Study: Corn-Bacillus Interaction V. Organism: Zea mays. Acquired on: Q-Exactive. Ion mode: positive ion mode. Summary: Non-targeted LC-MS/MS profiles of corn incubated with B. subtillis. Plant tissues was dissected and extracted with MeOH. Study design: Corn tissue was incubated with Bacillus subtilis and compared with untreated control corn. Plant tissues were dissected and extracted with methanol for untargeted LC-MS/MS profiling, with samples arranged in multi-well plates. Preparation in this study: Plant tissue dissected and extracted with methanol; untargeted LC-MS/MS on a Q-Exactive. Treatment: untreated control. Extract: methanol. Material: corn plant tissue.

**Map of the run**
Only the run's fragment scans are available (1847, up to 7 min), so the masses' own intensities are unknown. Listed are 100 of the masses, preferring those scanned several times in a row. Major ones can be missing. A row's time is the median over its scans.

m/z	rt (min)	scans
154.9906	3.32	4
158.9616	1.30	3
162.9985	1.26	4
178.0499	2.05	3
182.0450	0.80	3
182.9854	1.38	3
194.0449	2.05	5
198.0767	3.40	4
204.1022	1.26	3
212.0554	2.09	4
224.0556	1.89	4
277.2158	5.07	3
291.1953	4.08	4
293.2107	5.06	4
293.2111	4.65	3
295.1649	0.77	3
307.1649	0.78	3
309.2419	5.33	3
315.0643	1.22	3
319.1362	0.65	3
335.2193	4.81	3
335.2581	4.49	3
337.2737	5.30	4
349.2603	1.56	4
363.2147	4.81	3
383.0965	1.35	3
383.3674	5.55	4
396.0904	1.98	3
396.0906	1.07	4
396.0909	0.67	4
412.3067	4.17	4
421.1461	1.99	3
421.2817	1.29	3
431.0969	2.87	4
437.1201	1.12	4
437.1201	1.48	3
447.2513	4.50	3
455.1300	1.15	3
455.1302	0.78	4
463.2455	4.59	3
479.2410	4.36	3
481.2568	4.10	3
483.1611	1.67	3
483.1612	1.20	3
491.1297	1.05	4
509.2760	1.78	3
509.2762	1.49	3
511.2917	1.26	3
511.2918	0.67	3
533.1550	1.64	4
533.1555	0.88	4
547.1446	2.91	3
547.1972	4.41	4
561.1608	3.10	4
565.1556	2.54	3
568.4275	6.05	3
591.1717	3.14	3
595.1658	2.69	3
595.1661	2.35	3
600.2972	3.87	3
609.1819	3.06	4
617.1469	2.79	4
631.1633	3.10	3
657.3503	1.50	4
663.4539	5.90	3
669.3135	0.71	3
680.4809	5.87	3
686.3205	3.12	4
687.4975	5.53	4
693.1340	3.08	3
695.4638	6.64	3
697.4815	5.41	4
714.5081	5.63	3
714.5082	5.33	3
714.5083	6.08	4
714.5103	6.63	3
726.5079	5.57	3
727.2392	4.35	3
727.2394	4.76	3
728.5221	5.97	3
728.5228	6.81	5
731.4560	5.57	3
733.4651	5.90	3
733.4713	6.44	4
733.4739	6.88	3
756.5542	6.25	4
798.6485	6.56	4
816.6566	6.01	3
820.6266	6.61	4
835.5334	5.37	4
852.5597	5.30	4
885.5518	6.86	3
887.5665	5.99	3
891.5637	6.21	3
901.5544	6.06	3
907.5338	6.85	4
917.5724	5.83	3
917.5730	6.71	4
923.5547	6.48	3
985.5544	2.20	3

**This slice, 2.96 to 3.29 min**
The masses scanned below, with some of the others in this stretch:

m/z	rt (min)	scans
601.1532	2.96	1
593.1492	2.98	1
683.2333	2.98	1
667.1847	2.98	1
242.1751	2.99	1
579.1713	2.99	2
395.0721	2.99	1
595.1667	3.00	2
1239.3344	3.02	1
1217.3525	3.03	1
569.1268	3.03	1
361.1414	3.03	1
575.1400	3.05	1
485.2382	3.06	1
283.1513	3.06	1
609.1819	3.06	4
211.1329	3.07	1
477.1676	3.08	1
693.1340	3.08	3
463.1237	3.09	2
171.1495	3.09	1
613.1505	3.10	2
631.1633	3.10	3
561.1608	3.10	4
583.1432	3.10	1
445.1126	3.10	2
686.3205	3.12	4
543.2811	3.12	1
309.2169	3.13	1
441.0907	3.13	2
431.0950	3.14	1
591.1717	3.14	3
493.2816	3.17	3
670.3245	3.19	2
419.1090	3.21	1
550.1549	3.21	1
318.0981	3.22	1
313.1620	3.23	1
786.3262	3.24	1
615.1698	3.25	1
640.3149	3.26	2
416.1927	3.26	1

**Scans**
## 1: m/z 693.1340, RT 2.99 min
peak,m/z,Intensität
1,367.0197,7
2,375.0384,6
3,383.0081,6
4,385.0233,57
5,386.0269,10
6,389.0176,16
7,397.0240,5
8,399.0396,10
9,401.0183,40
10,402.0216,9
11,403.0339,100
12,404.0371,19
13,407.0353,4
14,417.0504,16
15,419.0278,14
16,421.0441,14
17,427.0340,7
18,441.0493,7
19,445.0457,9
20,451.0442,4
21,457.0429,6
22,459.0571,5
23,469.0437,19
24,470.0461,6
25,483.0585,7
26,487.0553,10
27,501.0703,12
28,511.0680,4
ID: No formula scored well. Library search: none.

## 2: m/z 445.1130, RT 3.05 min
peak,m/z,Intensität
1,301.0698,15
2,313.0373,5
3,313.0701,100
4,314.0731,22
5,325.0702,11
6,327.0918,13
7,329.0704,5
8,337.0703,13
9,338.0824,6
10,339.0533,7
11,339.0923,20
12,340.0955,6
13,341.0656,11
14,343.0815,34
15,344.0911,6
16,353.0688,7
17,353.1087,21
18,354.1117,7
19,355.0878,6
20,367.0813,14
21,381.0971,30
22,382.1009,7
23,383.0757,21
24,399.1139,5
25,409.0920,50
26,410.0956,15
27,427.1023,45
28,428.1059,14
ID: C22H21O10+; most likely C22H20O10 as [M+H]+. No structure assigned.
Fragment ions:
  301.0698 C16H13O6+
  313.0701 C17H13O6+
  325.0702 C18H13O6+
  337.0703 C19H13O6+
  341.0656 C18H13O7+
  343.0815 C18H15O7+
  367.0813 C20H15O7+ loss of C2H6O3
  381.0971 C21H17O7+ loss of CH2O2 + H2O
  383.0757 C20H15O8+ loss of C2H6O2
  409.0920 C22H17O8+ loss of 2 H2O
  427.1023 C22H19O9+ loss of H2O

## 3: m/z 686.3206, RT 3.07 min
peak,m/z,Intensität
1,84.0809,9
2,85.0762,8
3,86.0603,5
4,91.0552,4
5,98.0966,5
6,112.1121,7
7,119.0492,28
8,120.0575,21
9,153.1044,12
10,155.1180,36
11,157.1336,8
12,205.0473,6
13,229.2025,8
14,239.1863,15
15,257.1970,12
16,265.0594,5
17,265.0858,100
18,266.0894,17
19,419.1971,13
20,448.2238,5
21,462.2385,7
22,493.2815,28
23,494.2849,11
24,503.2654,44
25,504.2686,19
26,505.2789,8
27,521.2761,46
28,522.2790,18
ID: Fragments with one fitting formula: 157.1336 C8H17N2O+, 155.1180 C8H15N2O+, 112.1121 C7H14N+, 85.0762 C4H9N2+, 84.0809 C5H10N+. No formula scored well. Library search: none.

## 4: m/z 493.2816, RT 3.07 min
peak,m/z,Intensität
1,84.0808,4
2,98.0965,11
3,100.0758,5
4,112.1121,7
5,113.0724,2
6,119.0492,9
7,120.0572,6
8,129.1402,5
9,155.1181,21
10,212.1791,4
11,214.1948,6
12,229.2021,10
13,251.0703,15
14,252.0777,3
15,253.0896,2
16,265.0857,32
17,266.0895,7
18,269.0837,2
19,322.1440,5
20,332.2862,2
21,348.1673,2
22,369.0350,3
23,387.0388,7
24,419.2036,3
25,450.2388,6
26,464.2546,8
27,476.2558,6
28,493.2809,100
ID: Tentatively O=C1C2c3cc(ccc3OC2c2ccc(O)cc2)C2CC(O)=NCCCN1CCCCNCCCN2 or a related isomer (C28H36N4O4, [M+H]+). Likely class: 2-arylbenzofuran flavonoids.
Fragment ions:
  84.0808 C5H10N+
  98.0965 C6H12N+
  100.0758 C5H10NO+
  112.1121 C7H14N+
  119.0492 C8H7O+
  120.0572 C8H8O+•
  155.1181 C8H15N2O+
  229.2021 C11H25N4O+
  251.0703 C16H11O3+
  252.0777 C14H10N3O2+
  265.0857 C17H13O3+
  322.1440 C20H20NO3+
  450.2388 C26H32N3O4+ loss of C2H5N
  464.2546 C27H34N3O4+ loss of CH3N
  476.2558 C28H34N3O4+ loss of NH3
  493.2809 precursor
Structure candidates for C28H36N4O4 [M+H]+, most likely first:
  O=C1C2c3cc(ccc3OC2c2ccc(O)cc2)C2CC(O)=NCCCN1CCCCNCCCN2, p=35%
  O=C1CC2NCCCNCCCCN(CCCN1)C(=O)C=Cc1ccc(O)c(c1)Oc1ccc2cc1, p=12%
  O=C1CC2NCCCNCCCCN(CCCN1)C(=O)C1c3c(cccc32)OC1c1ccc(O)cc1, p=11%
  O=C1CC2NCCCCNCCCN(CCCN1)C(=O)C1c3cc2ccc3OC1c1ccc(O)cc1, p=6%
  not listed, p=36%

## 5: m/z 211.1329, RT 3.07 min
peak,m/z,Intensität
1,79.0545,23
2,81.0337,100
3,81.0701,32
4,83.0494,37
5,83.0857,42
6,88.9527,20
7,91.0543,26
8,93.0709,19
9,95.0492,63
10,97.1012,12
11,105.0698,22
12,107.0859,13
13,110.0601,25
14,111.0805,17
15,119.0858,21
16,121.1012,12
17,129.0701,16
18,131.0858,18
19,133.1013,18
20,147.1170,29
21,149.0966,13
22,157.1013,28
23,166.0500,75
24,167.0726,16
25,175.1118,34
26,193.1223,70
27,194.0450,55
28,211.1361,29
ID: [M+H]+ of C12H18O3; best candidate, uncertain: 2-furan-octanoic acid, O=C(O)CCCCCCCc1ccco1.
Fragment ions:
  79.0545 C6H7+
  81.0337 C5H5O+
  81.0701 C6H9+
  83.0494 C5H7O+
  83.0857 C6H11+
  91.0543 C7H7+
  95.0492 C6H7O+
  97.1012 C7H13+
  105.0698 C8H9+
  107.0859 C8H11+
  111.0805 C7H11O+
  119.0858 C9H11+ loss of C3H8O3
  121.1012 C9H13+ loss of C3H6O3
  129.0701 C10H9+
  131.0858 C10H11+
  133.1013 C10H13+ loss of C2H6O3
  147.1170 C11H15+ loss of CH2O2 + H2O
  149.0966 C10H13O+ loss of C2H6O2
  157.1013 C12H13+ loss of 3 H2O
  175.1118 C12H15O+ loss of 2 H2O
  193.1223 C12H17O2+ loss of H2O
Structure candidates for C12H18O3 [M+H]+, most likely first:
  2-furan-octanoic acid, O=C(O)CCCCCCCc1ccco1, p=52%
  not listed, p=48%

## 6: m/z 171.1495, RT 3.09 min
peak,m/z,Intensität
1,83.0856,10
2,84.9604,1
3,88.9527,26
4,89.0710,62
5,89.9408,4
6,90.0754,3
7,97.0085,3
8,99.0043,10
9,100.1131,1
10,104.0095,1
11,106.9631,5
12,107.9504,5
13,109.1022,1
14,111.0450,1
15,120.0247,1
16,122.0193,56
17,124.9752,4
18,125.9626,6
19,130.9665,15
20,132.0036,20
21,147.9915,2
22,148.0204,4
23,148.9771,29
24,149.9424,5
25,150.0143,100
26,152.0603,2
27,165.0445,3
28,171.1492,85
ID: Ion formula probably C9H19N2O+. The call may need more than this one scan. Much of the strong signal is not assigned to this ion.

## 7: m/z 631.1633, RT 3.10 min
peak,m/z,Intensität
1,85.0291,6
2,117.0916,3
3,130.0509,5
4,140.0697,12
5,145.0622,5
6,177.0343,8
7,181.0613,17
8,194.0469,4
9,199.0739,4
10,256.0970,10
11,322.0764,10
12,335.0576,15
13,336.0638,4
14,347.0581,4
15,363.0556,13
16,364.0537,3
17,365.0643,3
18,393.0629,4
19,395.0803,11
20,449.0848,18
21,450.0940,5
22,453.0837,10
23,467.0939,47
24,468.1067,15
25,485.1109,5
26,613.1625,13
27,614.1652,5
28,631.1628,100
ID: Tentatively COc1cc(-c2cc(=O)c3c(O)c(C4OC(CO)C(O)C(O)C4OC4OC(C)C(O)C(O)C4O)c(O)cc3o2)ccc1O or a related isomer (C28H32O15, [M+Na]+).
Fragment ions:
  85.0291 C4H5O2+
  117.0916 C6H13O2+
  145.0622 C8H10NaO+
  199.0739 C11H12NaO2+
  335.0576 C10H16NaO11+
  347.0581 C11H16NaO11+
  363.0556 C13H15O12+
  393.0629 C12H18NaO13+
  395.0803 C12H20NaO13+
  449.0848 C22H18NaO9+
  453.0837 C14H22NaO15+
  467.0939 C22H20NaO10+
  631.1628 precursor

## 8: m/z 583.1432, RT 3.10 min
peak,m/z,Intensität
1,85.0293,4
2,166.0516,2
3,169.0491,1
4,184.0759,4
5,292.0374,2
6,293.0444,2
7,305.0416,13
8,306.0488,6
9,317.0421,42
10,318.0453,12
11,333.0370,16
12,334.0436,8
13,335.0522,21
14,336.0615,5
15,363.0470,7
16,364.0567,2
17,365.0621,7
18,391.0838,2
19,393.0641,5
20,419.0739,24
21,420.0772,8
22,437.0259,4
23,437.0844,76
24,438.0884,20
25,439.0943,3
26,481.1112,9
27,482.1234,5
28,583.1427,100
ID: C27H28NaO13+; most likely C27H28O13 as [M+Na]+. No structure assigned.
Fragment ions:
  85.0293 C4H5O2+
  305.0416 C16H10NaO5+
  317.0421 C17H10NaO5+
  333.0370 C17H10NaO6+
  334.0436 C17H11NaO6+•
  335.0522 C17H12NaO6+
  363.0470 C18H12NaO7+
  365.0621 C18H14NaO7+
  393.0641 C12H18NaO13+
  419.0739 C21H16NaO8+
  437.0844 C21H18NaO9+
  583.1427 precursor
Structure candidates for C27H28O13 [M+Na]+, most likely first:
  Apimaysin, CC1OC(c2c(O)cc3oc(-c4ccc(O)cc4)cc(=O)c3c2O)C(OC2OC(C)C(O)C(O)C2O)C(O)C1=O, p=28%
  CC1OC(c2c(O)cc(O)c3c(=O)cc(-c4ccc(O)cc4)oc23)C(OC2OC(C)C(O)C(O)C2O)C(O)C1=O (in silico), p=6%
  not listed, p=66%

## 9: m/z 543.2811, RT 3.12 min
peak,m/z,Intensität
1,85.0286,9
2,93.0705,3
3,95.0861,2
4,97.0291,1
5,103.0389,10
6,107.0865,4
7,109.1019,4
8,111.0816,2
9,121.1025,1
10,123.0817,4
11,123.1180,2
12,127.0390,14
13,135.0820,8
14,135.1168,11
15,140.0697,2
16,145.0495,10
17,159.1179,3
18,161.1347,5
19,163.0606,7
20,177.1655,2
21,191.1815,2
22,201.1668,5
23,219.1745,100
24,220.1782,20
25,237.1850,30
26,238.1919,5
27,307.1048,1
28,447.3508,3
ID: C27H43O11+; most likely C27H42O11 as [M+H]+. No structure assigned.
Fragment ions:
  85.0286 C4H5O2+
  103.0389 C4H7O3+
  107.0865 C8H11+
  127.0390 C6H7O3+
  135.1168 C10H15+
  145.0495 C6H9O4+
  163.0606 C6H11O5+
  219.1745 C15H23O+
  237.1850 C15H25O2+

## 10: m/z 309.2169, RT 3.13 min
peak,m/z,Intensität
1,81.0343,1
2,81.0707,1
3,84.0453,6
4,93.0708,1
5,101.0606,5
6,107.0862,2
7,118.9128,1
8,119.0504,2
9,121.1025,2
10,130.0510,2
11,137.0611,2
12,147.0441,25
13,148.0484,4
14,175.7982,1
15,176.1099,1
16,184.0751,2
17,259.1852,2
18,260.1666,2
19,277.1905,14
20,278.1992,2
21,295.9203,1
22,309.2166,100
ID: Ion formula probably C17H29N2O3+. This scan alone may not settle the call.
Fragment ions:
  81.0343 C5H5O+
  81.0707 C6H9+
  84.0453 C4H6NO+
  93.0708 C7H9+
  101.0606 C5H9O2+
  107.0862 C8H11+
  147.0441 C9H7O2+
  277.1905 C16H25N2O2+ loss of CH4O
  309.2166 precursor

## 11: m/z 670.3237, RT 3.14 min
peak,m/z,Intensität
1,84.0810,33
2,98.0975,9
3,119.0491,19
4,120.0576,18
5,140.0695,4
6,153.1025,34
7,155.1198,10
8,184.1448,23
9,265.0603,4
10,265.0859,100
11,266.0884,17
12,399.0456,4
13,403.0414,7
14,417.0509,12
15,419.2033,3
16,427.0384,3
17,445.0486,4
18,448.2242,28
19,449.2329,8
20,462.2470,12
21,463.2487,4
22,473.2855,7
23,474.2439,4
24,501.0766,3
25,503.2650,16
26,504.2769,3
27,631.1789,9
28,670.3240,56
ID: Fragments with one fitting formula: 153.1025 C8H13N2O+, 84.0810 C5H10N+. Possible markers: 84.0810 (lysine or pipecolate immonium). No formula scored well. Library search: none.

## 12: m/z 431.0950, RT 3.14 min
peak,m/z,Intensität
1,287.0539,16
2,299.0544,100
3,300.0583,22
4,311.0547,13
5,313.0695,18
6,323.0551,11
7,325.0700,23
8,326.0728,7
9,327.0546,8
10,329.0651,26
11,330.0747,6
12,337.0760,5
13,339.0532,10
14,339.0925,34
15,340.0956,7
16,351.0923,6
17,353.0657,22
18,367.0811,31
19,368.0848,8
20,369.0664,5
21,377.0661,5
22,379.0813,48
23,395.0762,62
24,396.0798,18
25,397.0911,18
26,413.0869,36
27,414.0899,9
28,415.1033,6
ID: C21H19O10+; most likely C21H18O10 as [M+H]+. No structure assigned. Likely class: Flavonoids.
Fragment ions:
  287.0539 C15H11O6+
  299.0544 C16H11O6+
  311.0547 C17H11O6+
  313.0695 C17H13O6+
  323.0551 C18H11O6+
  325.0700 C18H13O6+
  329.0651 C17H13O7+
  353.0657 C19H13O7+ loss of C2H6O3
  367.0811 C20H15O7+ loss of CH2O2 + H2O
  377.0661 C21H13O7+ loss of 3 H2O
  395.0762 C21H15O8+ loss of 2 H2O
  413.0869 C21H17O9+ loss of H2O
Structure candidates for C21H18O10 [M+H]+, most likely first:
  Derhamnosylmaysin, CC1OC(c2c(O)cc3oc(-c4ccc(O)c(O)c4)cc(=O)c3c2O)C(O)C(O)C1=O, p=12%
  not listed, p=88%

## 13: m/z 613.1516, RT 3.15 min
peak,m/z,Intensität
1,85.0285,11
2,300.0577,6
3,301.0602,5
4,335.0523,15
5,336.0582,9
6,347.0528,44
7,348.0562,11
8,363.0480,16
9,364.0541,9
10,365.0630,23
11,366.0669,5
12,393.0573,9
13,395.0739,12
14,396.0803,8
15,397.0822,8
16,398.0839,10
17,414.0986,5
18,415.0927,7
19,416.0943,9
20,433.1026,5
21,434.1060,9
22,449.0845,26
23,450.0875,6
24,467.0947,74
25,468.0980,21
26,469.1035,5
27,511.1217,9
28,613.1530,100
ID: C28H30NaO14+; most likely C28H30O14 as [M+Na]+. No structure assigned.
Fragment ions:
  85.0285 C4H5O2+
  335.0523 C17H12NaO6+
  347.0528 C18H12NaO6+
  363.0480 C18H12NaO7+
  364.0541 C18H13NaO7+•
  365.0630 C18H14NaO7+
  393.0573 C19H14NaO8+
  395.0739 C19H16NaO8+
  396.0803 C19H17NaO8+•
  434.1060 C17H22O13+•
  449.0845 C22H18NaO9+
  467.0947 C22H20NaO10+
  613.1530 precursor

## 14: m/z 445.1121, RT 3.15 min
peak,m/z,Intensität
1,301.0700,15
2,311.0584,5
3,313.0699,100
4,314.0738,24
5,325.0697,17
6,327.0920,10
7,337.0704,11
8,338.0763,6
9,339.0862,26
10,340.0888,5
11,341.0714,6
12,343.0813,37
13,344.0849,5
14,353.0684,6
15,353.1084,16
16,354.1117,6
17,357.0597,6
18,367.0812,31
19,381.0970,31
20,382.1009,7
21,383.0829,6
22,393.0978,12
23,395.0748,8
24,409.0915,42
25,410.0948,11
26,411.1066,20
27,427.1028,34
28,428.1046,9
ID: C22H21O10+; most likely C22H20O10 as [M+H]+. No structure assigned.
Fragment ions:
  301.0700 C16H13O6+
  313.0699 C17H13O6+
  325.0697 C18H13O6+
  337.0704 C19H13O6+
  339.0862 C19H15O6+
  343.0813 C18H15O7+
  357.0597 C18H13O8+ loss of C4H8O2
  367.0812 C20H15O7+ loss of C2H6O3
  381.0970 C21H17O7+ loss of CH2O2 + H2O
  395.0748 C21H15O8+
  409.0915 C22H17O8+ loss of 2 H2O
  427.1028 C22H19O9+ loss of H2O

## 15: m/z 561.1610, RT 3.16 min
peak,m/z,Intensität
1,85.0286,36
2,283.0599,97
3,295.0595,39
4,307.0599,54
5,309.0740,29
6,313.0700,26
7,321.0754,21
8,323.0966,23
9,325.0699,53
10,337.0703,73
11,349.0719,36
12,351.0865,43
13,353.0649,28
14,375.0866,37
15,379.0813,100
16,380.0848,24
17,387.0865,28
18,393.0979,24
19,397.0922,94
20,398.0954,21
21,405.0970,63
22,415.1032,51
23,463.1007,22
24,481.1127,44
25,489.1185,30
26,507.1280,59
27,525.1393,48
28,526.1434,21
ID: Comes out with scan 8, and the two masses fit one molecule, C27H28O13, as [M+Na]+ there and [M+H]+ here. Likely cassiaoccidentalin A, CC1OC(c2c(O)cc3oc(-c4ccc(O)cc4)cc(=O)c3c2O)C(OC2OC(C)C(O)C(O)C2O)C(=O)C1O or a close isomer (C27H28O13, [M+H]+).
Fragment ions:
  85.0286 C4H5O2+
  283.0599 C16H11O5+
  295.0595 C17H11O5+
  307.0599 C18H11O5+
  313.0700 C17H13O6+
  321.0754 C19H13O5+
  323.0966 C12H19O10+
  325.0699 C18H13O6+
  337.0703 C19H13O6+
  349.0719 C20H13O6+
  351.0865 C20H15O6+
  353.0649 C19H13O7+
  379.0813 C21H15O7+
  393.0979 C22H17O7+
  397.0922 C21H17O8+
  415.1032 C21H19O9+
  463.1007 C25H19O9+
  481.1127 C25H21O10+
  489.1185 C27H21O9+
  507.1280 C27H23O10+ loss of 3 H2O
  525.1393 C27H25O11+ loss of 2 H2O

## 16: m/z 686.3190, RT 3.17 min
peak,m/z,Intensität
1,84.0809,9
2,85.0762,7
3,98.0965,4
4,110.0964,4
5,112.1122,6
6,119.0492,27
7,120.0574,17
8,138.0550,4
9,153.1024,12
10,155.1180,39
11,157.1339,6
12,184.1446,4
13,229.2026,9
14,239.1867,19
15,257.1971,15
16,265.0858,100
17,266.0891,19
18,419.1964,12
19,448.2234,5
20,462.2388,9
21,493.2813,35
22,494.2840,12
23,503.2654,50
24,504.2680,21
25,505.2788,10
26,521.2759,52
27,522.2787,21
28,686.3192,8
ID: Fragments with one fitting formula: 157.1339 C8H17N2O+, 155.1180 C8H15N2O+, 153.1024 C8H13N2O+, 112.1122 C7H14N+, 85.0762 C4H9N2+, 84.0809 C5H10N+. Ranked ion formulas (unconfirmed): C38H48N5O3S2+ 0.14. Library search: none.

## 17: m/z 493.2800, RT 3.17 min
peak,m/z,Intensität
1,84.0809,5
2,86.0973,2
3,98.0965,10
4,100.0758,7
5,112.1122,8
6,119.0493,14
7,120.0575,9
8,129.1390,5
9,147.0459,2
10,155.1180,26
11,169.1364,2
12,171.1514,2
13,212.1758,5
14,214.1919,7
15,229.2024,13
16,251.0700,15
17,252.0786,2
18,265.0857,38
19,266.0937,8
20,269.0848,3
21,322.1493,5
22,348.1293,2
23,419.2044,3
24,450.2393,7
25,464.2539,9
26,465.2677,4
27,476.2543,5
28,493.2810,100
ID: Tentatively O=C1C2c3cc(ccc3OC2c2ccc(O)cc2)C2CC(O)=NCCCN1CCCCNCCCN2 or a related isomer (C28H36N4O4, [M+H]+). Likely class: 2-arylbenzofuran flavonoids.
Fragment ions:
  84.0809 C5H10N+
  86.0973 C5H12N+
  98.0965 C6H12N+
  100.0758 C5H10NO+
  112.1122 C7H14N+
  119.0493 C8H7O+
  120.0575 C8H8O+•
  129.1390 C7H17N2+
  155.1180 C8H15N2O+
  212.1758 C11H22N3O+
  214.1919 C11H24N3O+
  229.2024 C11H25N4O+
  251.0700 C16H11O3+
  265.0857 C17H13O3+
  450.2393 C26H32N3O4+ loss of C2H5N
  464.2539 C27H34N3O4+ loss of CH3N
  476.2543 C28H34N3O4+ loss of NH3
  493.2810 precursor
Structure candidates for C28H36N4O4 [M+H]+, most likely first:
  O=C1C2c3cc(ccc3OC2c2ccc(O)cc2)C2CC(O)=NCCCN1CCCCNCCCN2, p=35%
  O=C1CC2NCCCNCCCCN(CCCN1)C(=O)C=Cc1ccc(O)c(c1)Oc1ccc2cc1, p=12%
  O=C1CC2NCCCNCCCCN(CCCN1)C(=O)C1c3c(cccc32)OC1c1ccc(O)cc1, p=11%
  O=C1CC2NCCCCNCCCN(CCCN1)C(=O)C1c3cc2ccc3OC1c1ccc(O)cc1, p=6%
  not listed, p=36%

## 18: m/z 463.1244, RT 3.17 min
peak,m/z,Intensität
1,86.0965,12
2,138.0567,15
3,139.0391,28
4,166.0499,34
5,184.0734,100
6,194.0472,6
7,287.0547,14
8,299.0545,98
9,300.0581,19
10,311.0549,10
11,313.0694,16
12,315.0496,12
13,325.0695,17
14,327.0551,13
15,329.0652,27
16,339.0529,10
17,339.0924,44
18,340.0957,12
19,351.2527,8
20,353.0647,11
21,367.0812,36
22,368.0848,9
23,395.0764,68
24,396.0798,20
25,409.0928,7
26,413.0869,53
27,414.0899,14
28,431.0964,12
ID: Fragments with one fitting formula: 139.0391 C7H7O3+, 86.0965 C5H12N+. No formula scored well. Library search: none.

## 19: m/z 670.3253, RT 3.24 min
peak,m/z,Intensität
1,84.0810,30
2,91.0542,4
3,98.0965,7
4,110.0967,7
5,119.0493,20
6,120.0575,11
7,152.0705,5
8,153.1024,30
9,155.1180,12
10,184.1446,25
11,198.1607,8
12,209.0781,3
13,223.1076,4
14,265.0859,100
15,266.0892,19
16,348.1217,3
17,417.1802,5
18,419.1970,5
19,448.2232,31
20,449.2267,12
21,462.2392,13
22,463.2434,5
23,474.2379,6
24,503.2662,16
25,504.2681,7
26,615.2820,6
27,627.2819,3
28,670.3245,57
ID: Fragments with one fitting formula: 155.1180 C8H15N2O+, 153.1024 C8H13N2O+, 110.0967 C7H12N+, 98.0965 C6H12N+, 84.0810 C5H10N+. Possible markers: 84.0810 (lysine or pipecolate immonium). No formula scored well. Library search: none.

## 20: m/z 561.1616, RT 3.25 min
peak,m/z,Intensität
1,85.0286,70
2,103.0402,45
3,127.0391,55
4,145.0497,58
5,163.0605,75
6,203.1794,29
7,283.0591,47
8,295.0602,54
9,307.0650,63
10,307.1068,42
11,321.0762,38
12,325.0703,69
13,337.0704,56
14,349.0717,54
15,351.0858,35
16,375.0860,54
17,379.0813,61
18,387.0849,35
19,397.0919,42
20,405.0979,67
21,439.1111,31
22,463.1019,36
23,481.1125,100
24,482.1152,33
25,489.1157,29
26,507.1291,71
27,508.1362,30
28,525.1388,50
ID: Comes out with scan 8, and together they fit one molecule, C27H28O13, as [M+Na]+ there and [M+H]+ here. The ion is then C27H29O13+.
Fragment ions:
  85.0286 C4H5O2+
  127.0391 C6H7O3+
  145.0497 C6H9O4+
  163.0605 C6H11O5+
  203.1794 C15H23+
  283.0591 C16H11O5+
  295.0602 C17H11O5+
  307.0650 C11H15O10+
  321.0762 C19H13O5+
  325.0703 C18H13O6+
  337.0704 C19H13O6+
  349.0717 C20H13O6+
  351.0858 C20H15O6+
  379.0813 C21H15O7+
  397.0919 C21H17O8+
  463.1019 C25H19O9+
  481.1125 C25H21O10+
  507.1291 C27H23O10+ loss of 3 H2O
  508.1362 C27H24O10+•
  525.1388 C27H25O11+ loss of 2 H2O

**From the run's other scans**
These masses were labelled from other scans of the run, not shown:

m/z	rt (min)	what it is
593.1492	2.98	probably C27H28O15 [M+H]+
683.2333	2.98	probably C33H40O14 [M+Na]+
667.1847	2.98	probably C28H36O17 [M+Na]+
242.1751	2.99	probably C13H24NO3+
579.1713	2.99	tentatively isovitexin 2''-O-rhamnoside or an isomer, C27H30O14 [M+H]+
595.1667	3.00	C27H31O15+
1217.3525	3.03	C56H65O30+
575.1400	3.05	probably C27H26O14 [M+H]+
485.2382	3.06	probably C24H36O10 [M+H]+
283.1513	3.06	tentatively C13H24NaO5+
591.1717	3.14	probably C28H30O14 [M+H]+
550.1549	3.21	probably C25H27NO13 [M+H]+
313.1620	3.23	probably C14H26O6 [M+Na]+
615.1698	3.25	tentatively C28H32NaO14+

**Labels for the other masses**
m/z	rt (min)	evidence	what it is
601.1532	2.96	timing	probably [M+Na]+ of the molecule that gives 579.1713 (tentatively isovitexin 2''-O-rhamnoside or an isomer)
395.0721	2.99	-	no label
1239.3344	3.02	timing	probably [2M+Na]+ of the molecule that gives 631.1633 (C28H32O15)
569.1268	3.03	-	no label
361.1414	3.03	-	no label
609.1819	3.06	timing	probably [M+H]+ of the molecule that gives 631.1633 (C28H32O15)
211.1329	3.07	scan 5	tentatively 2-furan-octanoic acid, C12H18O3 [M+H]+
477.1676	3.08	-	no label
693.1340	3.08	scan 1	no label
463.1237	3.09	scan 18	no label
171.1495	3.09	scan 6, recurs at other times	tentatively C9H19N2O+ (the spectrum may be mixed) (perhaps background, or a peak's tail)
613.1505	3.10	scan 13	probably C28H30O14 [M+Na]+
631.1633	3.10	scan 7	tentatively COc1cc(-c2cc(=O)c3c(O)c(C4OC(CO)C(O)C(O)C4OC4OC(C)C(O)C(O)C4O)c(O)cc3o2)ccc1O or an isomer, C28H32O15 [M+Na]+
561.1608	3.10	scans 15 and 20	likely cassiaoccidentalin A or an isomer, C27H28O13 [M+H]+
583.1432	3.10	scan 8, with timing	probably [M+Na]+ of the molecule that gives 561.1608 (likely cassiaoccidentalin A or an isomer)
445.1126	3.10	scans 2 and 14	probably C22H20O10 [M+H]+
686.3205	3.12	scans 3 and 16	no label
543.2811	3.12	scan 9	probably C27H42O11 [M+H]+
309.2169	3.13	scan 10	tentatively C17H29N2O3+
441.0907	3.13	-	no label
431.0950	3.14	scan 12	probably C21H18O10 [M+H]+
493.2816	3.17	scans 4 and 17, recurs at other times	tentatively O=C1C2c3cc(ccc3OC2c2ccc(O)cc2)C2CC(O)=NCCCN1CCCCNCCCN2 or an isomer, C28H36N4O4 [M+H]+ (perhaps background, or a peak's tail)
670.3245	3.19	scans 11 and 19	no label
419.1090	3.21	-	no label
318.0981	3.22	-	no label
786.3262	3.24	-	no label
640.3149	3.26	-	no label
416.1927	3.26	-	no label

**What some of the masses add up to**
- At 2.99 min, 2 masses probably come from one molecule, tentatively isovitexin 2''-O-rhamnoside or an isomer (C27H30O14): 579.1713 [M+H]+ and 601.1532 [M+Na]+.
- At 3.10 min, 3 masses probably come from one molecule, tentatively COc1cc(-c2cc(=O)c3c(O)c(C4OC(CO)C(O)C(O)C4OC4OC(C)C(O)C(O)C4O)c(O)cc3o2)ccc1O or an isomer (C28H32O15): 631.1633 [M+Na]+, 609.1819 [M+H]+ and 1239.3344 [2M+Na]+.
- At 3.10 min, 2 masses probably come from one molecule, likely cassiaoccidentalin A or an isomer (C27H28O13): 561.1608 [M+H]+ and 583.1432 [M+Na]+.